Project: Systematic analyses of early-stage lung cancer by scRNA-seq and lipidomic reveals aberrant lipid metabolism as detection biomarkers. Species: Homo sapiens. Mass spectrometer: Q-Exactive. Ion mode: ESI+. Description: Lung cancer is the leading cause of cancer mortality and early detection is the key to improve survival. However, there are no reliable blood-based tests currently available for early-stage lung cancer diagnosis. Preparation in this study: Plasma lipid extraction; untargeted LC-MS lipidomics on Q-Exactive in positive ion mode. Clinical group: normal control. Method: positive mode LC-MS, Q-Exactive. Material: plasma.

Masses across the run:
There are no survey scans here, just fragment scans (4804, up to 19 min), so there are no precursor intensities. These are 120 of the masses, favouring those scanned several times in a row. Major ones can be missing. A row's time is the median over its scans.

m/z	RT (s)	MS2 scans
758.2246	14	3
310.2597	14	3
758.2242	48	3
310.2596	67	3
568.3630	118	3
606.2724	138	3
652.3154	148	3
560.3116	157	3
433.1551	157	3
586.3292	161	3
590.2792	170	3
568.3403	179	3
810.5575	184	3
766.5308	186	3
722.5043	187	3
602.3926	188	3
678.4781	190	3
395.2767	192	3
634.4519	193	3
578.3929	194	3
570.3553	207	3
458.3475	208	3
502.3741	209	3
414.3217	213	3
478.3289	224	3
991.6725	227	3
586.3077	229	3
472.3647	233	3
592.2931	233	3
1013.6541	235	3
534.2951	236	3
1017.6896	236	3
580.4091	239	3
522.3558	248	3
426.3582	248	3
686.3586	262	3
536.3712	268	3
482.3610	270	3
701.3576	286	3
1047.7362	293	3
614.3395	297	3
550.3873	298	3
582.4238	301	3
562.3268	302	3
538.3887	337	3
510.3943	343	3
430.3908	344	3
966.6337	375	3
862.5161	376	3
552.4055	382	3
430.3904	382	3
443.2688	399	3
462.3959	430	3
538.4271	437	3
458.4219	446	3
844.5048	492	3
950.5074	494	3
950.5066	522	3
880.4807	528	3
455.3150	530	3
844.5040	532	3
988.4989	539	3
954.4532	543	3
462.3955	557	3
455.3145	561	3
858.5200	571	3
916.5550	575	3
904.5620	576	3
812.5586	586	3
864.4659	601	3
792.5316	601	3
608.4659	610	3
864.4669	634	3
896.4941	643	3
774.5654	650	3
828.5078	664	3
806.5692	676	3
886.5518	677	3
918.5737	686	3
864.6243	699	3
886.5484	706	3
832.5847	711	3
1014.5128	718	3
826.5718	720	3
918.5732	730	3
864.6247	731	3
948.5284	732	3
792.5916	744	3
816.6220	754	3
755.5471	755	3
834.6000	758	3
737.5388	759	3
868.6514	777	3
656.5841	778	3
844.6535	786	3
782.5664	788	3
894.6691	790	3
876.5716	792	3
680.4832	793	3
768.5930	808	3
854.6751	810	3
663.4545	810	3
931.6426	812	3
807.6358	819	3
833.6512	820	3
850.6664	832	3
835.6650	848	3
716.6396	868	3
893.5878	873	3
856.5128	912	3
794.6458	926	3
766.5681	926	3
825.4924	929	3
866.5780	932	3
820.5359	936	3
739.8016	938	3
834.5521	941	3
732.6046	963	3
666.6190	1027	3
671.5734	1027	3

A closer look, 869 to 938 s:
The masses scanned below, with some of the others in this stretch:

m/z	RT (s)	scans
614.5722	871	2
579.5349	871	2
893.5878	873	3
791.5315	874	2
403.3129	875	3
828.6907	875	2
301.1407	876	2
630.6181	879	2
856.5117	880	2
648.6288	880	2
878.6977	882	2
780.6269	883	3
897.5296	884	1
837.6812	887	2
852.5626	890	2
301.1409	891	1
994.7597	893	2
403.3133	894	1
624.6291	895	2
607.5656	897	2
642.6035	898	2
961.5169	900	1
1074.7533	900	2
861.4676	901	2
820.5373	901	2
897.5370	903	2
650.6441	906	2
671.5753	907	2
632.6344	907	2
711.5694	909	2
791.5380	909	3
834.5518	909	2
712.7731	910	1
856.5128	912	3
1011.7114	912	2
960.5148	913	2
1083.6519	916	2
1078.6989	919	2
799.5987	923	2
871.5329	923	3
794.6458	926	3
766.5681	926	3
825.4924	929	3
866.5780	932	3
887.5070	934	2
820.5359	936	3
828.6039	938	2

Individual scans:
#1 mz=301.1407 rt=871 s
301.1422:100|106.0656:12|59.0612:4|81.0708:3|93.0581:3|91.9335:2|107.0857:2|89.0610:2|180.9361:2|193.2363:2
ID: Small ions: 89.0610 C4H9O2+, 81.0708 C6H9+, 59.0612 C2H7N2+. Commonly read as 89.0610 (polyethylene glycol unit), though other structures fit. Candidate ion formulas, none certain: C13H21N2O6+ 0.10. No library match.

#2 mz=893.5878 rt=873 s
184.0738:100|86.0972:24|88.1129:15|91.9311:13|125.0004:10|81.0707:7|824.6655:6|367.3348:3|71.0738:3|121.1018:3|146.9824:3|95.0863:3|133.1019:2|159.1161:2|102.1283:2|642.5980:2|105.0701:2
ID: Small ions: 88.1129 C5H14N+, 86.0972 C5H12N+, 81.0707 C6H9+. No formula scored well. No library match.

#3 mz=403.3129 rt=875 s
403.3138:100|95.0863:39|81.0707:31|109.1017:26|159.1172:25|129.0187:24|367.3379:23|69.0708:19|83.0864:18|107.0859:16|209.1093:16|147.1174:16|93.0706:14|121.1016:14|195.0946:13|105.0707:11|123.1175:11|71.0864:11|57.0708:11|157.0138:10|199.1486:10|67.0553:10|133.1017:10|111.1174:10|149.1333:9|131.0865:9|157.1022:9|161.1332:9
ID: Best ion formula, uncertain: C26H44OP+. Possibly formed in the source.

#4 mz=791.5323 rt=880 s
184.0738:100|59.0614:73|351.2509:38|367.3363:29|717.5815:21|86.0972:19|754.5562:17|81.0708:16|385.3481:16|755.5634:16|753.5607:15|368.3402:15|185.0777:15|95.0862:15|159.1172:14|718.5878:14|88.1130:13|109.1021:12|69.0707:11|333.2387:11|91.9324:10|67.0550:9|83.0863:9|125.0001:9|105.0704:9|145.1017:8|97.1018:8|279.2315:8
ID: Best ion formula, uncertain: C41H77NO11P+. The selected precursor is its M+1 isotope peak.

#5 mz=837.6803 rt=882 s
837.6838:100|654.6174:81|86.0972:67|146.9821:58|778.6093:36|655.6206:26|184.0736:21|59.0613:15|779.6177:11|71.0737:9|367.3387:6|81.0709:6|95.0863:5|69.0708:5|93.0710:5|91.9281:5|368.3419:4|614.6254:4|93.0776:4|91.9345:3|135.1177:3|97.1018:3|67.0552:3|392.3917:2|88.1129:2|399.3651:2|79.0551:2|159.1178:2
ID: Likely formula C47H95N2O6P ([M+Na]+, ion C47H95N2NaO6P+).
Annotated peaks: 837.6838 = C47H95N2NaO6P+ precursor; 778.6093 = C44H86NNaO6P+ loss of C3H9N; 95.0863 = C7H11+; 93.0710 = C7H9+; 86.0972 = C5H12N+; 81.0709 = C6H9+; 69.0708 = C5H9+; 59.0613 = C2H7N2+

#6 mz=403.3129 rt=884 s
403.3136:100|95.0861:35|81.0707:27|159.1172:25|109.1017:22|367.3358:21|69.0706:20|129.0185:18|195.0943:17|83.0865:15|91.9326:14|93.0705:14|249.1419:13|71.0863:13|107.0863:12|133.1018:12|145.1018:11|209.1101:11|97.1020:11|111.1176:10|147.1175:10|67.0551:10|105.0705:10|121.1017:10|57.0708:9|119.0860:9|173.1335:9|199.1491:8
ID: Mass differences fit HCl to 367.3358. Small ions: 111.1176 C8H15+, 107.0863 C8H11+, 105.0705 C8H9+, 97.1020 C7H13+, 95.0861 C7H11+, 93.0705 C7H9+, 83.0865 C6H11+, 81.0707 C6H9+, 71.0863 C5H11+, 69.0706 C5H9+, 67.0551 C5H7+, 57.0708 C4H9+. No formula scored well. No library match.

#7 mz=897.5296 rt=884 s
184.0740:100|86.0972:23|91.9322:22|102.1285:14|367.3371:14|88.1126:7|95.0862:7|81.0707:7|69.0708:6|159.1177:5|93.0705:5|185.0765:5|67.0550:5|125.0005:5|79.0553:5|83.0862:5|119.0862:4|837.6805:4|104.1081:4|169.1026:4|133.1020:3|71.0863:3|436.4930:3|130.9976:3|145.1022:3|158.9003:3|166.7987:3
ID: Small ions: 102.1285 C6H16N+, 95.0862 C7H11+, 93.0705 C7H9+, 88.1126 C5H14N+, 86.0972 C5H12N+, 81.0707 C6H9+, 69.0708 C5H9+, 67.0550 C5H7+. No formula scored well. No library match.

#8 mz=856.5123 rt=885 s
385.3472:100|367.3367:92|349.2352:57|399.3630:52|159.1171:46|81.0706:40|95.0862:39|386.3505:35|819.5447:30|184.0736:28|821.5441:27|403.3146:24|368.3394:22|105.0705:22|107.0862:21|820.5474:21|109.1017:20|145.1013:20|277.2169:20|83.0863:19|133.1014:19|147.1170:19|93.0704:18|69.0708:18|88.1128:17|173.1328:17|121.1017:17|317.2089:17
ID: Small ions: 107.0862 C8H11+, 105.0705 C8H9+, 95.0862 C7H11+, 93.0704 C7H9+, 88.1128 C5H14N+, 83.0863 C6H11+, 81.0706 C6H9+, 69.0708 C5H9+. No formula scored well. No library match.

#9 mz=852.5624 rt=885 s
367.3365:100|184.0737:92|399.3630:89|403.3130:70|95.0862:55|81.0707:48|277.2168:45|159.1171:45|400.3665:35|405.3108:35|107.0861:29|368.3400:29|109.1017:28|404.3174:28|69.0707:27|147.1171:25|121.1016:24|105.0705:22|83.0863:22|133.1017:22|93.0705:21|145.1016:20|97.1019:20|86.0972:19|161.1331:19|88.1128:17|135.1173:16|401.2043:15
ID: Small ions: 107.0861 C8H11+, 105.0705 C8H9+, 97.1019 C7H13+, 95.0862 C7H11+, 93.0705 C7H9+, 88.1128 C5H14N+, 86.0972 C5H12N+, 83.0863 C6H11+, 81.0707 C6H9+, 69.0707 C5H9+. No formula scored well. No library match.

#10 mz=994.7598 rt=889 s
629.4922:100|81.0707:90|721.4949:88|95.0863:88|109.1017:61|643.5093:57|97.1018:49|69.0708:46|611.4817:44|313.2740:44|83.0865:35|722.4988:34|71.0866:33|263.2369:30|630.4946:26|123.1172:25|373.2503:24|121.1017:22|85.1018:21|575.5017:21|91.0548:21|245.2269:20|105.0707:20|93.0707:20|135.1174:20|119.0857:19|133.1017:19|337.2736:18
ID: Small ions: 105.0707 C8H9+, 97.1018 C7H13+, 95.0863 C7H11+, 93.0707 C7H9+, 91.0548 C7H7+, 85.1018 C6H13+, 83.0865 C6H11+, 81.0707 C6H9+, 71.0866 C5H11+, 69.0708 C5H9+. Commonly read as 91.0548 (benzyl or tropylium), though other structures fit. No formula scored well. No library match.

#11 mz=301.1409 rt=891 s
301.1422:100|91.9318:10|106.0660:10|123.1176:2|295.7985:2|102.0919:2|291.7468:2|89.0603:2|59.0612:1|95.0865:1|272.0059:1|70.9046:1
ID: Small ions: 123.1176 C9H15+, 106.0660 C7H8N+, 95.0865 C7H11+, 89.0603 C4H9O2+, 59.0612 C2H7N2+. No formula scored well. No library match.

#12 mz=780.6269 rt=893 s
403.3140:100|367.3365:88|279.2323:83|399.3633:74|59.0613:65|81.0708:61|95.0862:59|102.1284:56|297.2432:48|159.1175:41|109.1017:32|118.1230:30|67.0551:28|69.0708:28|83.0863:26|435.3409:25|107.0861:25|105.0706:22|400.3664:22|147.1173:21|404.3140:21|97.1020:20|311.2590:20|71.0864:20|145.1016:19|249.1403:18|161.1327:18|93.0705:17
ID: Small ions: 118.1230 C6H16NO+, 105.0706 C8H9+, 102.1284 C6H16N+, 97.1020 C7H13+, 95.0862 C7H11+, 93.0705 C7H9+, 83.0863 C6H11+, 81.0708 C6H9+, 71.0864 C5H11+, 69.0708 C5H9+, 67.0551 C5H7+, 59.0613 C2H7N2+. No formula scored well. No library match.

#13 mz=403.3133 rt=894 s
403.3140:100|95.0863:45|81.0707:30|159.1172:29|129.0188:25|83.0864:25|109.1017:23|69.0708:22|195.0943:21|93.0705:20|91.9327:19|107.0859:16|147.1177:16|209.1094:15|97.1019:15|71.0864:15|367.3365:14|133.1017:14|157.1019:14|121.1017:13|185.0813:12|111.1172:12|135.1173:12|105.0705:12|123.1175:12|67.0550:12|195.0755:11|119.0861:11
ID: Best ion formula, uncertain: C26H44OP+. Possibly formed in the source.

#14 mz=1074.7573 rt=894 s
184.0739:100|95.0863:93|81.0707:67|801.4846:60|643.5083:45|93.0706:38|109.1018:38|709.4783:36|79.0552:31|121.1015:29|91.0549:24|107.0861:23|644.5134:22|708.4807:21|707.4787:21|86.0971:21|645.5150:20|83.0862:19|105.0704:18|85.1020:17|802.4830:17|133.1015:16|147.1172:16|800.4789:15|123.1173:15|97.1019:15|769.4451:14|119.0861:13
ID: Small ions: 109.1018 C8H13+, 107.0861 C8H11+, 105.0704 C8H9+, 97.1019 C7H13+, 95.0863 C7H11+, 93.0706 C7H9+, 91.0549 C7H7+, 86.0971 C5H12N+, 85.1020 C6H13+, 83.0862 C6H11+, 81.0707 C6H9+, 79.0552 C6H7+. Commonly read as 91.0549 (benzyl or tropylium), though other structures fit. No formula scored well. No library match.

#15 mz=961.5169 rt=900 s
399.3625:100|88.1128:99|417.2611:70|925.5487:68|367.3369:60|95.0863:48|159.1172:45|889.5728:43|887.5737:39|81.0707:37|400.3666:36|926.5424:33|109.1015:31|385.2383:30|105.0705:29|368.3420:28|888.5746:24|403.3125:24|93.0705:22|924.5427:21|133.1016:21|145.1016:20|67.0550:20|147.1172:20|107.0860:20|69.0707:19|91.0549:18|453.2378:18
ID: Mass differences fit HCl to 925.5487. Small ions: 105.0705 C8H9+, 95.0863 C7H11+, 93.0705 C7H9+, 91.0549 C7H7+, 88.1128 C5H14N+, 81.0707 C6H9+, 69.0707 C5H9+, 67.0550 C5H7+. Commonly read as 91.0549 (benzyl or tropylium), though other structures fit. No formula scored well. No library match.

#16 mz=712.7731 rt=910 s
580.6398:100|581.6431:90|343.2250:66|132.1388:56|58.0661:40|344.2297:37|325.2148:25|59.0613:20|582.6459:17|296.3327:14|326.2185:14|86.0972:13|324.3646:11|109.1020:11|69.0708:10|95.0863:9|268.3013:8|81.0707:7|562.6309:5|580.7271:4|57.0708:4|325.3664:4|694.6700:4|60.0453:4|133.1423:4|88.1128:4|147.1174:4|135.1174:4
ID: Small ions: 132.1388 C7H18NO+, 109.1020 C8H13+, 95.0863 C7H11+, 86.0972 C5H12N+, 81.0707 C6H9+, 69.0708 C5H9+, 59.0613 C2H7N2+, 58.0661 C3H8N+. No formula scored well. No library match.

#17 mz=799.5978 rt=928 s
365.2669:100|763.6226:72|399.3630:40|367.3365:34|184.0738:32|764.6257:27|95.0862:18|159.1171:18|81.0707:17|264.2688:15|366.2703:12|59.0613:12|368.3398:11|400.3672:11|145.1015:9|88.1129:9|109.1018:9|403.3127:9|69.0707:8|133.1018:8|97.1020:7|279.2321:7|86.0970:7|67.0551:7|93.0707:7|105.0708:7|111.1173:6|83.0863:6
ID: Best ion formula, uncertain: C44H84N2O8P+. Another ion of the same compound would help confirm this.

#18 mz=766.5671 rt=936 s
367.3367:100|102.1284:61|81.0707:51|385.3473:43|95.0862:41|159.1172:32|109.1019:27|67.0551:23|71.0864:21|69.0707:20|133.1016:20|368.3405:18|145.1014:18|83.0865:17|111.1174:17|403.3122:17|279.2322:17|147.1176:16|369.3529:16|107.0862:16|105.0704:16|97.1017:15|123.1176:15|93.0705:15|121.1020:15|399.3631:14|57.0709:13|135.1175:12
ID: Small ions: 147.1176 C11H15+, 123.1176 C9H15+, 121.1020 C9H13+, 111.1174 C8H15+, 109.1019 C8H13+, 107.0862 C8H11+, 105.0704 C8H9+, 102.1284 C6H16N+, 97.1017 C7H13+, 95.0862 C7H11+, 93.0705 C7H9+, 83.0865 C6H11+, 81.0707 C6H9+, 71.0864 C5H11+, 69.0707 C5H9+, 67.0551 C5H7+, 57.0709 C4H9+. No formula scored well. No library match.

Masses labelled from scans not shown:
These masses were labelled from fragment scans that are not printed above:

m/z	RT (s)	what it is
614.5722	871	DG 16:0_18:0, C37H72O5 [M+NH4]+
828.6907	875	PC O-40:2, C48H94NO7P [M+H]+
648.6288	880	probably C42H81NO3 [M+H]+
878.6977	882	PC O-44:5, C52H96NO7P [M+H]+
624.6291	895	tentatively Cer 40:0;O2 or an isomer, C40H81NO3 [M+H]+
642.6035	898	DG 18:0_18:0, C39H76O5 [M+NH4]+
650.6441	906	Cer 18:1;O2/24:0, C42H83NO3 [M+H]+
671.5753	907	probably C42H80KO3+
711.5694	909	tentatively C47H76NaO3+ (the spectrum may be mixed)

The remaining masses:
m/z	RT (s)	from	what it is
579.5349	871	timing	probably [M+H-H2O]+ of the molecule that gives 614.5722 (DG 16:0_18:0)
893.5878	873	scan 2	unknown
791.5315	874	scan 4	perhaps an isotope peak of C41H77NO11P+
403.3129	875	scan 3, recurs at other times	tentatively C26H44OP+ (perhaps background, or a peak's tail)
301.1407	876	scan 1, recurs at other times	unknown (perhaps background, or a peak's tail)
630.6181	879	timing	probably [M+H-H2O]+ of the molecule that gives 648.6288 (C42H81NO3)
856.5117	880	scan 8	unknown
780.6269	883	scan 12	unknown
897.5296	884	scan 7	unknown
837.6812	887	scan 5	probably C47H95N2O6P [M+Na]+
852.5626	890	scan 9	unknown
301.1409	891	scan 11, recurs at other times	unknown (perhaps background, or a peak's tail)
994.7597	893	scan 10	unknown
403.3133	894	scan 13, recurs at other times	tentatively C26H44OP+ (perhaps background, or a peak's tail)
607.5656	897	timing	probably [M+H-H2O]+ of the molecule that gives 642.6035 (DG 18:0_18:0)
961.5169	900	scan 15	unknown
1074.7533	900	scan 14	unknown
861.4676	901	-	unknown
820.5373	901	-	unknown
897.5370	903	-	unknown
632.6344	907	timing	probably [M+H-H2O]+ of the molecule that gives 650.6441 (Cer 18:1;O2/24:0)
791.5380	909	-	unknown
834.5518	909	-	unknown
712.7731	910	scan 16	unknown
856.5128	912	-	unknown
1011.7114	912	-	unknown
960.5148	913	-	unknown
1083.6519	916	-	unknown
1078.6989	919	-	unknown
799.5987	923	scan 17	tentatively C44H84N2O8P+
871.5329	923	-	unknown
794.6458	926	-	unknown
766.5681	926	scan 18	unknown
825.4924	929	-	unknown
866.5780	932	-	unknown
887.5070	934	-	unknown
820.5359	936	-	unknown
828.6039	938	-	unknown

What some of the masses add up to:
- At 871 s, 2 masses probably come from one molecule, DG 16:0_18:0 (C37H72O5): 614.5722 [M+NH4]+ and 579.5349 [M+H-H2O]+.
- At 880 s, 2 masses probably come from one molecule, C42H81NO3: 648.6288 [M+H]+ and 630.6181 [M+H-H2O]+.
- At 898 s, 2 masses probably come from one molecule, DG 18:0_18:0 (C39H76O5): 642.6035 [M+NH4]+ and 607.5656 [M+H-H2O]+.
- At 906 s, 2 masses probably come from one molecule, Cer 18:1;O2/24:0 (C42H83NO3): 650.6441 [M+H]+ and 632.6344 [M+H-H2O]+.